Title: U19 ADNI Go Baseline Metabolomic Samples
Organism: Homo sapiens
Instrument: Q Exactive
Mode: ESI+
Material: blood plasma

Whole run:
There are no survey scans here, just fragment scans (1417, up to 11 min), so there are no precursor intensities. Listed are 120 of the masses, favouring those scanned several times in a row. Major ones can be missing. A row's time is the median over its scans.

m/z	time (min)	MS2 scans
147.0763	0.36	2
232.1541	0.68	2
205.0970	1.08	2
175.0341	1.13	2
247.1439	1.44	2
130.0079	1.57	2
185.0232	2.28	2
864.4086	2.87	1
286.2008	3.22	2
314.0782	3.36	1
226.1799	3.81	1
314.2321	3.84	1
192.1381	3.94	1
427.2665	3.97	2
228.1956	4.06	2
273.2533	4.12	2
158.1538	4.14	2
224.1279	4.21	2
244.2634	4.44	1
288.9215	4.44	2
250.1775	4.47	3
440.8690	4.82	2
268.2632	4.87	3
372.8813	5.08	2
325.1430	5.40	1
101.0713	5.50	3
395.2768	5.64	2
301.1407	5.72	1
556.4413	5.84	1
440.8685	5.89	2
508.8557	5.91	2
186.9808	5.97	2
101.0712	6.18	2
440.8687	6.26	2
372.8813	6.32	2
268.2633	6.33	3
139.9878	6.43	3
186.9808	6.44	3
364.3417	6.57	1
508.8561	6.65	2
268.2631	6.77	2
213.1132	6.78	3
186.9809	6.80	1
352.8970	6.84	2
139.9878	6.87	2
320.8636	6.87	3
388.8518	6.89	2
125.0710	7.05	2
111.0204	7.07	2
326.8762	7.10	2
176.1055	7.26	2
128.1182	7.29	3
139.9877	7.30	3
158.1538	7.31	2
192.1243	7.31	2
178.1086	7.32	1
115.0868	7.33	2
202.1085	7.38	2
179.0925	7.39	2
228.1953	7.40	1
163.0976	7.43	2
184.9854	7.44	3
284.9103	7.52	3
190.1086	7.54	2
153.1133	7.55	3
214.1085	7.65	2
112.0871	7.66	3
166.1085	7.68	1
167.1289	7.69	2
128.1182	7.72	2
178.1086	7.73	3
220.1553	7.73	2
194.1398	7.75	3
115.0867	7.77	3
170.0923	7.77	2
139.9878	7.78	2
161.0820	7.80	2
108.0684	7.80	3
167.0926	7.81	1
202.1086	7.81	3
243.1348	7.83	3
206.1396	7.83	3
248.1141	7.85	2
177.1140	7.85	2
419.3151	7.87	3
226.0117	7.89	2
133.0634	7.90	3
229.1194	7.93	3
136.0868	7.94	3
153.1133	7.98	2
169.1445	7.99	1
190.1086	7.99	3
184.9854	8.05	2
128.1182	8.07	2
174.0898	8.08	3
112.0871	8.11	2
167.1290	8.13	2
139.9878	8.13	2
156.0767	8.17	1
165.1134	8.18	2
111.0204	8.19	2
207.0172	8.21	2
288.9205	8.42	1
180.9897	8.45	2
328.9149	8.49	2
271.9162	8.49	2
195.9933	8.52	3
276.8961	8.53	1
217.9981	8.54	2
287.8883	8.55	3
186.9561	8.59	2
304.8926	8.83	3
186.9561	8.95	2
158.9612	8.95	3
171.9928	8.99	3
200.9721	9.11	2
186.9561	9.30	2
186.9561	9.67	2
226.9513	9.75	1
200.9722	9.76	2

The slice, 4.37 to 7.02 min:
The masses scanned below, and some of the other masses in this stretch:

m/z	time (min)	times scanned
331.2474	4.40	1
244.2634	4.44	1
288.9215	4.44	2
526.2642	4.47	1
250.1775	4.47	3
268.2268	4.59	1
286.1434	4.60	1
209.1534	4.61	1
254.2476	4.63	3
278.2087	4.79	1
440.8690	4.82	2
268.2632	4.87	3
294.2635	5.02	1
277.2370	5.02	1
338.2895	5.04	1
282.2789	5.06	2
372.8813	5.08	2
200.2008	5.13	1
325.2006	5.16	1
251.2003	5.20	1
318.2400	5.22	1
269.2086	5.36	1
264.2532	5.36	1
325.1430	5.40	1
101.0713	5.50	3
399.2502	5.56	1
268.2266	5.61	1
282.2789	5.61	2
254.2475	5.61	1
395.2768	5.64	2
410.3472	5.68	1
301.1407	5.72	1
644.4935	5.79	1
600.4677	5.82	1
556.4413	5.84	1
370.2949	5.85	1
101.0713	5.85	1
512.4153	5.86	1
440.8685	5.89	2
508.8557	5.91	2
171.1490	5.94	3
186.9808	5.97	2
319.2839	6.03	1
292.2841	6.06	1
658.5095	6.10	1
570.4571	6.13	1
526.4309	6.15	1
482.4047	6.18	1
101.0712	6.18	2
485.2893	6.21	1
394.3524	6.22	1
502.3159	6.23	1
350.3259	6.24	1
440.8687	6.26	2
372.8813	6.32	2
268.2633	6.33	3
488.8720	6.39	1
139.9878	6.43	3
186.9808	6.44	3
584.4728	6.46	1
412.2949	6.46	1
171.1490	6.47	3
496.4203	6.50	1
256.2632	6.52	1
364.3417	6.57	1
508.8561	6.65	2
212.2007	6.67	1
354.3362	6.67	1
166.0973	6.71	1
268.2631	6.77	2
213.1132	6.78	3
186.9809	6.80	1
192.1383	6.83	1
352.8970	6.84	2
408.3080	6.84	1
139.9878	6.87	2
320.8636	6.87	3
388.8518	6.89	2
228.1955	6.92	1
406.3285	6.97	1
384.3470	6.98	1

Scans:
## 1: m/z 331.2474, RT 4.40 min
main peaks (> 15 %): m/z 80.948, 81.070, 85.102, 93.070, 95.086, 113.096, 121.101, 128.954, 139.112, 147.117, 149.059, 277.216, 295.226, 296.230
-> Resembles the [M+H]+ spectrum of FA 18:1;O2 (m/z 315.2530); the precursor differs by +O. 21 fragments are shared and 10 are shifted. Formula C18H34O5, [M+H]+. Treat the relationship as a lead only.
Assigned peaks: 295.226: C18H31O3+ (2 H2O lost); 277.216: C18H29O2+ (3 H2O lost); 149.059: C9H9O2+; 147.117: C11H15+; 139.112: C9H15O+; 121.101: C9H13+; 113.096: C7H13O+; 95.086: C7H11+; 93.070: C7H9+; 85.102: C6H13+; 81.070: C6H9+

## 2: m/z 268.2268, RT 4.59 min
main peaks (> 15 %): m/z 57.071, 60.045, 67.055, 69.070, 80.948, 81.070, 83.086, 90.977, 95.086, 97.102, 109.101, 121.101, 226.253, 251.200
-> Ion formula C16H30NO2+; adduct and structure open. Confidence 0.99.
Assigned peaks: 251.200: C16H27O2+ (NH3 lost); 121.101: C9H13+; 109.101: C8H13+; 97.102: C7H13+; 95.086: C7H11+; 83.086: C6H11+; 81.070: C6H9+; 69.070: C5H9+; 67.055: C5H7+; 60.045: C2H6NO+; 57.071: C4H9+

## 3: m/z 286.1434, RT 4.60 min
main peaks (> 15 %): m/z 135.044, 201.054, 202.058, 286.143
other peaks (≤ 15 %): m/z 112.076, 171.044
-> C17H19NO3, seen as [M+H]+. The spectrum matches Piperine, O=C(C=CC=Cc1ccc2c(c1)OCO2)N1CCCCC1 (MSI level 2).
Assigned peaks: 286.143: precursor; 201.054: C12H9O3+ from *C(=O)C=CC=Cc1ccc2c(c1)OCO2; 171.044: C11H7O2+; 135.044: C8H7O2+; 112.076: C6H10NO+ from *C(=O)N1CCCCC1

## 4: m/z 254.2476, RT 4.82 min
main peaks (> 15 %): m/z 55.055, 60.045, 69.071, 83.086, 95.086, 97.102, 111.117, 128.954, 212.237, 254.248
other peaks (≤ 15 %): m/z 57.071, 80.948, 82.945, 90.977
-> Ion formula C16H32NO+; adduct and structure open. Confidence 1.00.
Possible structures (probability): N-[(Z)-tetradec-9-enyl]acetamide, CCCCC=CCCCCCCCCNC(C)=O as [M+H]+ 0.12; N-(3-hydroxytetradecan-2-yl)acetamide, CCCCCCCCCCCC(O)C(C)NC(C)=O as [M+H-H2O]+ 0.07; not listed 0.81
Assigned peaks: 254.248: precursor; 212.237: C14H30N+ (C2H2O lost); 111.117: C8H15+; 97.102: C7H13+; 95.086: C7H11+; 83.086: C6H11+; 69.071: C5H9+; 60.045: C2H6NO+; 57.071: C4H9+; 55.055: C4H7+

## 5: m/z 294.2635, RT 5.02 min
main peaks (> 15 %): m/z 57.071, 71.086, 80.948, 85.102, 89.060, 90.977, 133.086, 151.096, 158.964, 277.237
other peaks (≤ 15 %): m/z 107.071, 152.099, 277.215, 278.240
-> Ion C15H36NO4+, likely [M+NH4]+ of C15H32O4; structure open. Confidence 0.99.
Possible structures for C15H32O4 [M+NH4]+ (probability): 2-[2-(2-nonoxyethoxy)ethoxy]ethanol, CCCCCCCCCOCCOCCOCCO 0.49; 2-[2-[2-(7-methyloctoxy)ethoxy]ethoxy]ethanol, CC(C)CCCCCCOCCOCCOCCO 0.04; 2-[2-[2-(6-methyloctoxy)ethoxy]ethoxy]ethanol, CCC(C)CCCCCOCCOCCOCCO 0.04; not listed 0.43
Assigned peaks: 277.237: C15H33O4+ (NH3 lost); 151.096: C6H15O4+; 107.071: C4H11O3+; 85.102: C6H13+; 71.086: C5H11+; 57.071: C4H9+

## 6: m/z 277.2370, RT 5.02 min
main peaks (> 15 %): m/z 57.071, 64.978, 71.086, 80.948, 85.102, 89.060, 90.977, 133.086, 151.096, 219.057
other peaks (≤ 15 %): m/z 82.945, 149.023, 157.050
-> Comes out with scan 5, and together they fit one molecule, C15H32O4, as [M+NH4]+ there and [M+H]+ here. Likely 2-[2-(2-nonoxyethoxy)ethoxy]ethanol, CCCCCCCCCOCCOCCOCCO (C15H32O4, [M+H]+). Confidence 0.70.
Possible structures for C15H32O4 [M+H]+ (probability): 2-[2-(2-nonoxyethoxy)ethoxy]ethanol, CCCCCCCCCOCCOCCOCCO 0.70; not listed 0.30
Assigned peaks: 151.096: C6H15O4+ from *OCCOCCOCCO; 85.102: C6H13+ from *CCCCCC; 71.086: C5H11+ from *CCCCC; 57.071: C4H9+ from *CCCC

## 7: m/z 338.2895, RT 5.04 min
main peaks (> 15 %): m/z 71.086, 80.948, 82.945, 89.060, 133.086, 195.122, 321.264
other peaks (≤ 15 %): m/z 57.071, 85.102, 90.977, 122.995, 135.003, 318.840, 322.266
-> Ion C17H40NO5+, likely [M+NH4]+ of C17H36O5; structure open. Confidence 0.97.
Possible structures for C17H36O5 [M+NH4]+ (probability): 2-[2-[2-(2-nonoxyethoxy)ethoxy]ethoxy]ethanol, CCCCCCCCCOCCOCCOCCOCCO 0.29; 2-[2-[2-[2-(7-methyloctoxy)ethoxy]ethoxy]ethoxy]ethanol, CC(C)CCCCCCOCCOCCOCCOCCO 0.18; 2-[2-[2-[2-(6-methyloctoxy)ethoxy]ethoxy]ethoxy]ethanol, CCC(C)CCCCCOCCOCCOCCOCCO 0.09; not listed 0.44
Assigned peaks: 321.264: C17H37O5+ (NH3 lost); 195.122: C8H19O5+; 85.102: C6H13+; 71.086: C5H11+; 57.071: C4H9+

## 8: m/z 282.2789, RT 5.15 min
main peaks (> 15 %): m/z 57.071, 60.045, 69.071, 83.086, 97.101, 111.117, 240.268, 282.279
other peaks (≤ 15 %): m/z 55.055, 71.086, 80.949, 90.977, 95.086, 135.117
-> Ion formula C18H36NO+; adduct and structure open. Confidence 1.00.
Possible structures (probability): N-[(E)-hexadec-2-enyl]acetamide, CCCCCCCCCCCCCC=CCNC(C)=O as [M+H]+ 0.44; N-[(2S,3R)-3-hydroxyhexadecan-2-yl]acetamide, CCCCCCCCCCCCCC(O)C(C)NC(C)=O as [M+H-H2O]+ 0.08; not listed 0.48
Assigned peaks: 282.279: precursor; 240.268: C16H34N+ (C2H2O lost); 135.117: C10H15+; 111.117: C8H15+; 97.101: C7H13+; 95.086: C7H11+; 83.086: C6H11+; 71.086: C5H11+; 69.071: C5H9+; 60.045: C2H6NO+; 57.071: C4H9+; 55.055: C4H7+

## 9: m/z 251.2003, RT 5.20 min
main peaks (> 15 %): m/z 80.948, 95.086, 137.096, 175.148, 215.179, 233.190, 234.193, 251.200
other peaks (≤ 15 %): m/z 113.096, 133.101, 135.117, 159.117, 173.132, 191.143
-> Ion formula C16H27O2+; adduct and structure open. Confidence 1.00.
Assigned peaks: 251.200: precursor; 233.190: C16H25O+ (H2O lost); 215.179: C16H23+ (2 H2O lost); 191.143: C13H19O+ (C3H8O lost); 175.148: C13H19+ (C3H8O2 lost); 173.132: C13H17+; 137.096: C9H13O+; 135.117: C10H15+; 133.101: C10H13+; 113.096: C7H13O+; 95.086: C7H11+

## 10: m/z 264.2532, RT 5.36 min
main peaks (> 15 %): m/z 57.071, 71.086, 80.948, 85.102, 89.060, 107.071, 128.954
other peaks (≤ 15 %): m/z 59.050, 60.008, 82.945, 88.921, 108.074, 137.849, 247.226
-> Ion C14H34NO3+, likely [M+NH4]+ of C14H30O3; structure open. Confidence 0.99.
Possible structures for C14H30O3 [M+NH4]+ (probability): 2-(2-decoxyethoxy)ethanol, CCCCCCCCCCOCCOCCO 0.40; 2-[2-(8-methylnonoxy)ethoxy]ethanol, CC(C)CCCCCCCOCCOCCO 0.09; 2-[2-(7-methylnonoxy)ethoxy]ethanol, CCC(C)CCCCCCOCCOCCO 0.04; 2-[2-(3-methylnonoxy)ethoxy]ethanol, CCCCCCC(C)CCOCCOCCO 0.03; not listed 0.44
Assigned peaks: 247.226: C14H31O3+ (NH3 lost); 107.071: C4H11O3+; 85.102: C6H13+; 71.086: C5H11+; 59.050: C3H7O+; 57.071: C4H9+

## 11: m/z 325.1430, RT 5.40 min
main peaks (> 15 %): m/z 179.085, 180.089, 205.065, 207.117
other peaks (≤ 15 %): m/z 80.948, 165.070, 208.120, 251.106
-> Ion C20H21O4+, likely [M+H]+ of C20H20O4; structure open. Confidence 0.97.
Assigned peaks: 251.106: C17H15O2+ (C3H6O2 lost); 207.117: C16H15+; 205.065: C15H9O+; 179.085: C14H11+; 165.070: C13H9+

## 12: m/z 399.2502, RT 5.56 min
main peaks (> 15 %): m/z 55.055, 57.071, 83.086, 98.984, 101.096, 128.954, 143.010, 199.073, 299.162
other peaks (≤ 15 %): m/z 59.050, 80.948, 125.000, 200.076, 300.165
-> Best structure, with high confidence: Tri(butoxyethyl)phosphate, CCCCOCCOP(=O)(OCCOCCCC)OCCOCCCC (C18H39O7P, [M+H]+). Confidence 0.95.
Possible structures for C18H39O7P [M+H]+ (probability): Tri(butoxyethyl)phosphate, CCCCOCCOP(=O)(OCCOCCCC)OCCOCCCC 0.95; not listed 0.05
Assigned peaks: 299.162: C12H28O6P+ from *OP(=O)(OCCOCCCC)OCCOCCCC; 199.073: C6H16O5P+; 143.010: C2H8O5P+; 125.000: C2H6O4P+; 101.096: C6H13O+ from *CCOCCCC; 98.984: H4O4P+; 83.086: C6H11+; 59.050: C3H7O+; 57.071: C4H9+ from *CCCC; 55.055: C4H7+

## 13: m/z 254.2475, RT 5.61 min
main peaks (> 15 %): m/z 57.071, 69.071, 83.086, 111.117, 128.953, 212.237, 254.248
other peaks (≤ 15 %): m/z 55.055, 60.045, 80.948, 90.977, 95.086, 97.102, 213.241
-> Ion formula C16H32NO+; adduct and structure open. Confidence 1.00.
Possible structures (probability): N-[(Z)-tetradec-9-enyl]acetamide, CCCCC=CCCCCCCCCNC(C)=O as [M+H]+ 0.12; N-(3-hydroxytetradecan-2-yl)acetamide, CCCCCCCCCCCC(O)C(C)NC(C)=O as [M+H-H2O]+ 0.07; not listed 0.81
Assigned peaks: 254.248: precursor; 212.237: C14H30N+ (C2H2O lost); 111.117: C8H15+; 97.102: C7H13+; 95.086: C7H11+; 83.086: C6H11+; 69.071: C5H9+; 60.045: C2H6NO+; 57.071: C4H9+; 55.055: C4H7+

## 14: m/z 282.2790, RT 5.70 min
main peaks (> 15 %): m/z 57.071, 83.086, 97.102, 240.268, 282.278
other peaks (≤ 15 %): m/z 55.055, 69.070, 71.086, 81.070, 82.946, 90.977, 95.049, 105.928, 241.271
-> Ion formula C18H36NO+; adduct and structure open. Confidence 1.00.
Possible structures (probability): N-[(E)-hexadec-2-enyl]acetamide, CCCCCCCCCCCCCC=CCNC(C)=O as [M+H]+ 0.44; N-[(2S,3R)-3-hydroxyhexadecan-2-yl]acetamide, CCCCCCCCCCCCCC(O)C(C)NC(C)=O as [M+H-H2O]+ 0.08; not listed 0.48
Assigned peaks: 282.278: precursor; 240.268: C16H34N+ (C2H2O lost); 97.102: C7H13+; 95.049: C6H7O+; 83.086: C6H11+; 81.070: C6H9+; 71.086: C5H11+; 69.070: C5H9+; 57.071: C4H9+; 55.055: C4H7+

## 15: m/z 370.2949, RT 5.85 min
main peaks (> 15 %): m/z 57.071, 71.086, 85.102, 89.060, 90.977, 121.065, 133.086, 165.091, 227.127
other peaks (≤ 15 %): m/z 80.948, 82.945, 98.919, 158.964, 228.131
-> Ion C21H40NO4+, likely [M+NH4]+ of C21H36O4; structure open. Confidence 0.99.
Assigned peaks: 227.127: C12H19O4+; 165.091: C10H13O2+; 121.065: C8H9O+; 85.102: C6H13+; 71.086: C5H11+; 57.071: C4H9+

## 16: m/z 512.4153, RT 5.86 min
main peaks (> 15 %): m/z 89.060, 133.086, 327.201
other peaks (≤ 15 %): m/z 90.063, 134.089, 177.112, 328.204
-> Ion C26H58NO8+, likely [M+NH4]+ of C26H54O8; structure open. Confidence 0.96. Likely class: Organooxygen compounds.
Assigned peaks: 327.201: C14H31O8+; 177.112: C8H17O4+; 133.086: C6H13O3+; 89.060: C4H9O2+

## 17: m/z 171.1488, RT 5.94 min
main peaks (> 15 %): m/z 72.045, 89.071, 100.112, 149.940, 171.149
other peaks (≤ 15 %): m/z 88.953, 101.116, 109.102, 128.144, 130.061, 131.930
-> Ion C9H19N2O+, likely [M+H]+ of C9H18N2O; structure open. Confidence 0.90.
Possible structures for C9H18N2O [M+H]+ (probability): 2-amino-N-cyclohexylpropanamide, CC(N)C(=O)NC1CCCCC1 0.21; not listed 0.79
Assigned peaks: 171.149: precursor; 128.144: C8H18N+ (HNCO lost); 109.102: C8H13+ (CH6N2O lost); 100.112: C6H14N+ (C3H5NO lost); 89.071: C3H9N2O+ (C6H10 lost); 72.045: C3H6NO+ (C6H13N lost)

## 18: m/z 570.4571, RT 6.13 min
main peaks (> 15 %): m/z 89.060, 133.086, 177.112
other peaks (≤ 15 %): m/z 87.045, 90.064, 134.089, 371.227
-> Ion C29H64NO9+, likely [M+NH4]+ of C29H60O9; structure open. Confidence 0.96. Likely class: Organooxygen compounds.
Possible structures for C29H60O9 [M+NH4]+ (probability): CCCCCCCCCCCC(C)OCCOCCOCCOCCOCCOCCOCCOCCO 0.26; CCCCCCCCCCCCCOCCOCCOCCOCCOCCOCCOCCOCCO 0.14; CCCCCCCCCCC(CC)OCCOCCOCCOCCOCCOCCOCCOCCO (in silico) 0.04; CCCCCCC(CCCCCC)OCCOCCOCCOCCOCCOCCOCCOCCO (in silico) 0.03; not listed 0.53
Assigned peaks: 371.227: C16H35O9+; 177.112: C8H17O4+; 133.086: C6H13O3+; 89.060: C4H9O2+; 87.045: C4H7O2+

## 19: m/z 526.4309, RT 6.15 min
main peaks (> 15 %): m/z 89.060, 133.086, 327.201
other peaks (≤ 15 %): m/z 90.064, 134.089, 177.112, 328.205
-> Ion C27H60NO8+, likely [M+NH4]+ of C27H56O8; structure open. Confidence 0.98.
Possible structures for C27H56O8 [M+NH4]+ (probability): CCCCCCCCCCCCCOCCOCCOCCOCCOCCOCCOCCO 0.19; CCCCCCCCCCCC(C)OCCOCCOCCOCCOCCOCCOCCO (in silico) 0.10; not listed 0.71
Assigned peaks: 327.201: C14H31O8+

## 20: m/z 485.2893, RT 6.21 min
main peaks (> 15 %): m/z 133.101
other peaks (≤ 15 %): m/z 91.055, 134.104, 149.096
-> [M+H]+ of C29H40O6; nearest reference CCCc1ccc(C2OC(C(O)CO)C3OC(c4ccc(CCC)cc4)OC(CCC)C3O2)cc1, or a close isomer.
Assigned peaks: 149.096: C10H13O+; 133.101: C10H13+; 91.055: C7H7+

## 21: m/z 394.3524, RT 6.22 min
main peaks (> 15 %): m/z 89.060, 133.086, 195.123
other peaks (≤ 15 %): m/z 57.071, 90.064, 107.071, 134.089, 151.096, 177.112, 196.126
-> Ion C21H48NO5+, likely [M+NH4]+ of C21H44O5; structure open. Confidence 0.98.
Possible structures for C21H44O5 [M+NH4]+ (probability): 2-[2-[2-(2-tridecoxyethoxy)ethoxy]ethoxy]ethanol, CCCCCCCCCCCCCOCCOCCOCCOCCO 0.13; 2-[2-[2-(2-tridecan-7-yloxyethoxy)ethoxy]ethoxy]ethanol, CCCCCCC(CCCCCC)OCCOCCOCCOCCO 0.06; CCCCCCCCCCCC(C)OCCOCCOCCOCCO (in silico) 0.04; not listed 0.77
Assigned peaks: 195.123: C8H19O5+; 151.096: C6H15O4+; 107.071: C4H11O3+; 57.071: C4H9+

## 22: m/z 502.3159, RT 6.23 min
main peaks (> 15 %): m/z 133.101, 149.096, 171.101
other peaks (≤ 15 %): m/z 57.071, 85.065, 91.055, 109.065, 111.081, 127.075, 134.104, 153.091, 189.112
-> Appears at about the same time as scan 20, and the two masses fit one molecule, C29H40O6, as [M+H]+ there and [M+NH4]+ here. Level 3: C29H40O6 | [M+NH4]+ | CCCc1ccc(C2OC(C(O)CO)C3OC(c4ccc(CCC)cc4)OC(CCC)C3O2)cc1 or isomer.
Assigned peaks: 189.112: C9H17O4+; 171.101: C9H15O3+; 153.091: C9H13O2+; 149.096: C10H13O+; 133.101: C10H13+; 109.065: C7H9O+; 91.055: C7H7+; 85.065: C5H9O+

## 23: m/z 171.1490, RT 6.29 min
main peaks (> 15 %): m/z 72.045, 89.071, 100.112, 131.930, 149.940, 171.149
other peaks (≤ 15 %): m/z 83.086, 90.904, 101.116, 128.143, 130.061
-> Ion C9H19N2O+, likely [M+H]+ of C9H18N2O; structure open. Confidence 0.90.
Possible structures for C9H18N2O [M+H]+ (probability): 2-amino-N-cyclohexylpropanamide, CC(N)C(=O)NC1CCCCC1 0.21; not listed 0.79
Assigned peaks: 171.149: precursor; 128.143: C8H18N+ (HNCO lost); 100.112: C6H14N+ (C3H5NO lost); 89.071: C3H9N2O+ (C6H10 lost); 83.086: C6H11+ (C3H8N2O lost); 72.045: C3H6NO+ (C6H13N lost)

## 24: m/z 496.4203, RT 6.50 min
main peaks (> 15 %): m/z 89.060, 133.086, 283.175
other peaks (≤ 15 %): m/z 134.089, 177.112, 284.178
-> Ion C26H58NO7+, likely [M+NH4]+ of C26H54O7; structure open. Confidence 0.92. Likely class: Organooxygen compounds.
Assigned peaks: 283.175: C12H27O7+

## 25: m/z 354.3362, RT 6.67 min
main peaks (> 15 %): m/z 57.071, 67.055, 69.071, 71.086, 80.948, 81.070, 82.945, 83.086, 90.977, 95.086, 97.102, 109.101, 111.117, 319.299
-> Ion formula C22H44NO2+; adduct and structure open. Confidence 1.00.
Assigned peaks: 319.299: C22H39O+ (H2O + NH3 lost); 111.117: C8H15+; 109.101: C8H13+; 97.102: C7H13+; 95.086: C7H11+; 83.086: C6H11+; 81.070: C6H9+; 71.086: C5H11+; 69.071: C5H9+; 67.055: C5H7+; 57.071: C4H9+

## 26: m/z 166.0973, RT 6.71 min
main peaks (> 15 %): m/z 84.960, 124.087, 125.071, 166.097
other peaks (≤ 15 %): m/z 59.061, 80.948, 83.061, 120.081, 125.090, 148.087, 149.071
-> Ion C8H12N3O+, likely [M+H]+ of C8H11N3O; structure open. Confidence 0.85.
Possible structures for C8H11N3O [M+H]+ (probability): N-(2,4-diaminophenyl)acetamide, CC(=O)Nc1ccc(N)cc1N 0.08; CC(=O)Nc1cnc(C)nc1C (in silico) 0.05; N-(2,5-dimethylpyrimidin-4-yl)acetamide, CC(=O)Nc1nc(C)ncc1C (in silico) 0.03; not listed 0.84
Assigned peaks: 166.097: precursor; 149.071: C8H9N2O+ (NH3 lost); 148.087: C8H10N3+ (H2O lost); 125.071: C6H9N2O+ (C2H3N lost); 124.087: C6H10N3+ (C2H2O lost); 83.061: C4H7N2+ (C4H5NO lost); 59.061: C2H7N2+

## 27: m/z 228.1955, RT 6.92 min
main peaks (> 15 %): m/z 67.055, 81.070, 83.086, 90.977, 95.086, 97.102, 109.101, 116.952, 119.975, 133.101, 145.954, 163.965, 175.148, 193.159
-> Ion formula C13H26NO2+; adduct and structure open. Confidence 1.00.
Assigned peaks: 193.159: C13H21O+ (H2O + NH3 lost); 175.148: C13H19+ (2 H2O + NH3 lost); 133.101: C10H13+; 109.101: C8H13+; 97.102: C7H13+; 95.086: C7H11+; 83.086: C6H11+; 81.070: C6H9+; 67.055: C5H7+

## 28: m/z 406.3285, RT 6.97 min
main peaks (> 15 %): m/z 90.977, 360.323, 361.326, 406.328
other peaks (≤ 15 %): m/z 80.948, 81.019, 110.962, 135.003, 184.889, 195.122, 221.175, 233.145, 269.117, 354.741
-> Ion C23H45NNaO3+, likely [M+Na]+ of C23H45NO3; structure open. Another ion of the same compound would help confirm this. Confidence 0.92.
Assigned peaks: 406.328: precursor; 360.323: C22H43NNaO+ (CH2O2 lost)

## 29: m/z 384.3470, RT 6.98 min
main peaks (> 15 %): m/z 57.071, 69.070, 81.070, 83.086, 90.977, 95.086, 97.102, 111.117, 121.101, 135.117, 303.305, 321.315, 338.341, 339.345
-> Appears at about the same time as scan 28, and the two masses fit one molecule, C23H45NO3, as [M+Na]+ there and [M+H]+ here. The ion is then C23H46NO3+.
Possible structures for C23H45NO3 [M+H]+ (probability): 23-amino-23-oxotricosanoic acid, NC(=O)CCCCCCCCCCCCCCCCCCCCCC(=O)O 0.14; not listed 0.86
Assigned peaks: 338.341: C22H44NO+ (CH2O2 lost); 321.315: C22H41O+ (CH5NO2 lost); 303.305: C22H39+; 135.117: C10H15+; 121.101: C9H13+; 111.117: C8H15+; 97.102: C7H13+; 95.086: C7H11+; 83.086: C6H11+; 81.070: C6H9+; 69.070: C5H9+; 57.071: C4H9+

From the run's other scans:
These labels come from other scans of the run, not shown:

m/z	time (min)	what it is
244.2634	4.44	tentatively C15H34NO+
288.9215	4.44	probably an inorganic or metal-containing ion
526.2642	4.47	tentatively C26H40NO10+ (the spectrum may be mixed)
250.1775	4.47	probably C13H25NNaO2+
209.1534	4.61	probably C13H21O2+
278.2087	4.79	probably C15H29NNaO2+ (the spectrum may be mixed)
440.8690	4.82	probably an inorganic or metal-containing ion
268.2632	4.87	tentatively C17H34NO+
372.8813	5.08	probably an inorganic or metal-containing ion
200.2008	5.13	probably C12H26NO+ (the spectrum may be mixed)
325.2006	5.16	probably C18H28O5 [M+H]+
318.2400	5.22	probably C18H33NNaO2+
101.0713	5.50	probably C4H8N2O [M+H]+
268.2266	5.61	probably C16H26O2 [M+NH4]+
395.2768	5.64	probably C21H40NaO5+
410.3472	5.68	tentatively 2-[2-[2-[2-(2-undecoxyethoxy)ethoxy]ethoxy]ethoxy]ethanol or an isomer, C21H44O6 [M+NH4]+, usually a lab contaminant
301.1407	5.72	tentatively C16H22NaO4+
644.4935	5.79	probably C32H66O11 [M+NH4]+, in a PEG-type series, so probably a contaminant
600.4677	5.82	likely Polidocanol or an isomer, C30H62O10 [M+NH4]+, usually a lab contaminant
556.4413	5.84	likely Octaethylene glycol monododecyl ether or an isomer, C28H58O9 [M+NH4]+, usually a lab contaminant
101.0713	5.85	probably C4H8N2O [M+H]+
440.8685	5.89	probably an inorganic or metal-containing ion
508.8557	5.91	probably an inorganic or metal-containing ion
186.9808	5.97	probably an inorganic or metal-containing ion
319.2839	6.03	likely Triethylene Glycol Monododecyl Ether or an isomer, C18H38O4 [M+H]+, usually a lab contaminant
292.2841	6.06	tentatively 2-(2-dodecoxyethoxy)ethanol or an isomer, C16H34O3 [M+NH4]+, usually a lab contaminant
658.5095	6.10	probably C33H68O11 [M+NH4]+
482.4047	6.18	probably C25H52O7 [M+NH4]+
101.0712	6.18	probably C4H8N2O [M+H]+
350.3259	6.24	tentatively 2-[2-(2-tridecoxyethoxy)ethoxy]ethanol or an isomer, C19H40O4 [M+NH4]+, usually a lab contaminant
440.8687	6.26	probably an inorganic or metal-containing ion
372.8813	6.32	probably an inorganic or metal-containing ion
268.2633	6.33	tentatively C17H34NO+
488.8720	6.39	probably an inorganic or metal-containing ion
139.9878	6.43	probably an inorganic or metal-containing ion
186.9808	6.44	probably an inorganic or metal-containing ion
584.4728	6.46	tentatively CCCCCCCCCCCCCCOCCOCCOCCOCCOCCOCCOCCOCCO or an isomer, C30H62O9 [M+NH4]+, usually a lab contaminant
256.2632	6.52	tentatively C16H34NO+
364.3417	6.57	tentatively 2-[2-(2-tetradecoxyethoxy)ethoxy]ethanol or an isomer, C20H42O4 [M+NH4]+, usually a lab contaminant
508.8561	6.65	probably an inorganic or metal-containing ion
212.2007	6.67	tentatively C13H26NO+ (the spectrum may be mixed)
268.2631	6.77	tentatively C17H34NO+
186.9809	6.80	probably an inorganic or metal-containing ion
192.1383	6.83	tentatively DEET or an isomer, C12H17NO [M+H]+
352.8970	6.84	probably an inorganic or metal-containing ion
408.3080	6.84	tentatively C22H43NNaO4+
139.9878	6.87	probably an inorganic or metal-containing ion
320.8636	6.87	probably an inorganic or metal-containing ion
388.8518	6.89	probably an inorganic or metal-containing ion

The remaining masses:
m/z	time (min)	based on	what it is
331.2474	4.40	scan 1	probably C18H34O5 [M+H]+
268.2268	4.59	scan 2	C16H30NO2+
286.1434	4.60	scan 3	putatively Piperine, C17H19NO3 [M+H]+
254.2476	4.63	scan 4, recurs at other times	C16H32NO+ (perhaps background, or a peak's tail)
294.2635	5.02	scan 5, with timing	probably [M+NH4]+ of the molecule that gives 277.2370 (likely 2-[2-(2-nonoxyethoxy)ethoxy]ethanol), usually a lab contaminant
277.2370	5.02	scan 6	likely 2-[2-(2-nonoxyethoxy)ethoxy]ethanol, C15H32O4 [M+H]+, usually a lab contaminant
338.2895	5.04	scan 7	probably C17H36O5 [M+NH4]+
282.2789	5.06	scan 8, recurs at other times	C18H36NO+ (perhaps background, or a peak's tail)
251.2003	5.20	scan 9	C16H27O2+
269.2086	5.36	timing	probably [M+Na]+ of the molecule that gives 264.2532 (C14H30O3)
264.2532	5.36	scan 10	probably C14H30O3 [M+NH4]+
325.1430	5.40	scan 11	probably C20H20O4 [M+H]+
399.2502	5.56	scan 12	Tri(butoxyethyl)phosphate, C18H39O7P [M+H]+, usually a lab contaminant
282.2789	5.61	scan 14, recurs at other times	C18H36NO+ (perhaps background, or a peak's tail)
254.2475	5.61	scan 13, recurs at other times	C16H32NO+ (perhaps background, or a peak's tail)
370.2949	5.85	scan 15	probably C21H36O4 [M+NH4]+
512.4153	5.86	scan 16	probably C26H54O8 [M+NH4]+, in a PEG-type series, so probably a contaminant
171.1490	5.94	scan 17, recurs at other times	probably C9H18N2O [M+H]+ (perhaps background, or a peak's tail)
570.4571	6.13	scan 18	probably C29H60O9 [M+NH4]+
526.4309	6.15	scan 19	probably C27H56O8 [M+NH4]+
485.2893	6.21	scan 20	tentatively CCCc1ccc(C2OC(C(O)CO)C3OC(c4ccc(CCC)cc4)OC(CCC)C3O2)cc1 or an isomer, C29H40O6 [M+H]+
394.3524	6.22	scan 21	probably C21H44O5 [M+NH4]+
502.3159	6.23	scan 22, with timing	probably [M+NH4]+ of the molecule that gives 485.2893 (C29H40O6)
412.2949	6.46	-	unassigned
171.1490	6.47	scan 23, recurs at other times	probably C9H18N2O [M+H]+ (perhaps background, or a peak's tail)
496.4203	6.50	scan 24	probably C26H54O7 [M+NH4]+, in a PEG-type series, so probably a contaminant
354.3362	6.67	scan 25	C22H44NO2+
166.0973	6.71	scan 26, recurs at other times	probably C8H11N3O [M+H]+ (perhaps background, or a peak's tail)
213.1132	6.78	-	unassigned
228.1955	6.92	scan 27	C13H26NO2+
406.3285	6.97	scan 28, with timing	probably [M+Na]+ of the molecule that gives 384.3470 (C23H45NO3)
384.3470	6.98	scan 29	probably C23H45NO3 [M+H]+

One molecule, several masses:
- At 5.02 min, 2 masses probably come from one molecule, likely 2-[2-(2-nonoxyethoxy)ethoxy]ethanol (C15H32O4), usually a lab contaminant: 277.2370 [M+H]+ and 294.2635 [M+NH4]+.
- At 5.36 min, 2 masses probably come from one molecule, C14H30O3: 264.2532 [M+NH4]+ and 269.2086 [M+Na]+.
- At 6.21 min, 2 masses probably come from one molecule, tentatively CCCc1ccc(C2OC(C(O)CO)C3OC(c4ccc(CCC)cc4)OC(CCC)C3O2)cc1 or an isomer (C29H40O6): 485.2893 [M+H]+ and 502.3159 [M+NH4]+.
- At 6.98 min, 2 masses probably come from one molecule, C23H45NO3: 384.3470 [M+H]+ and 406.3285 [M+Na]+.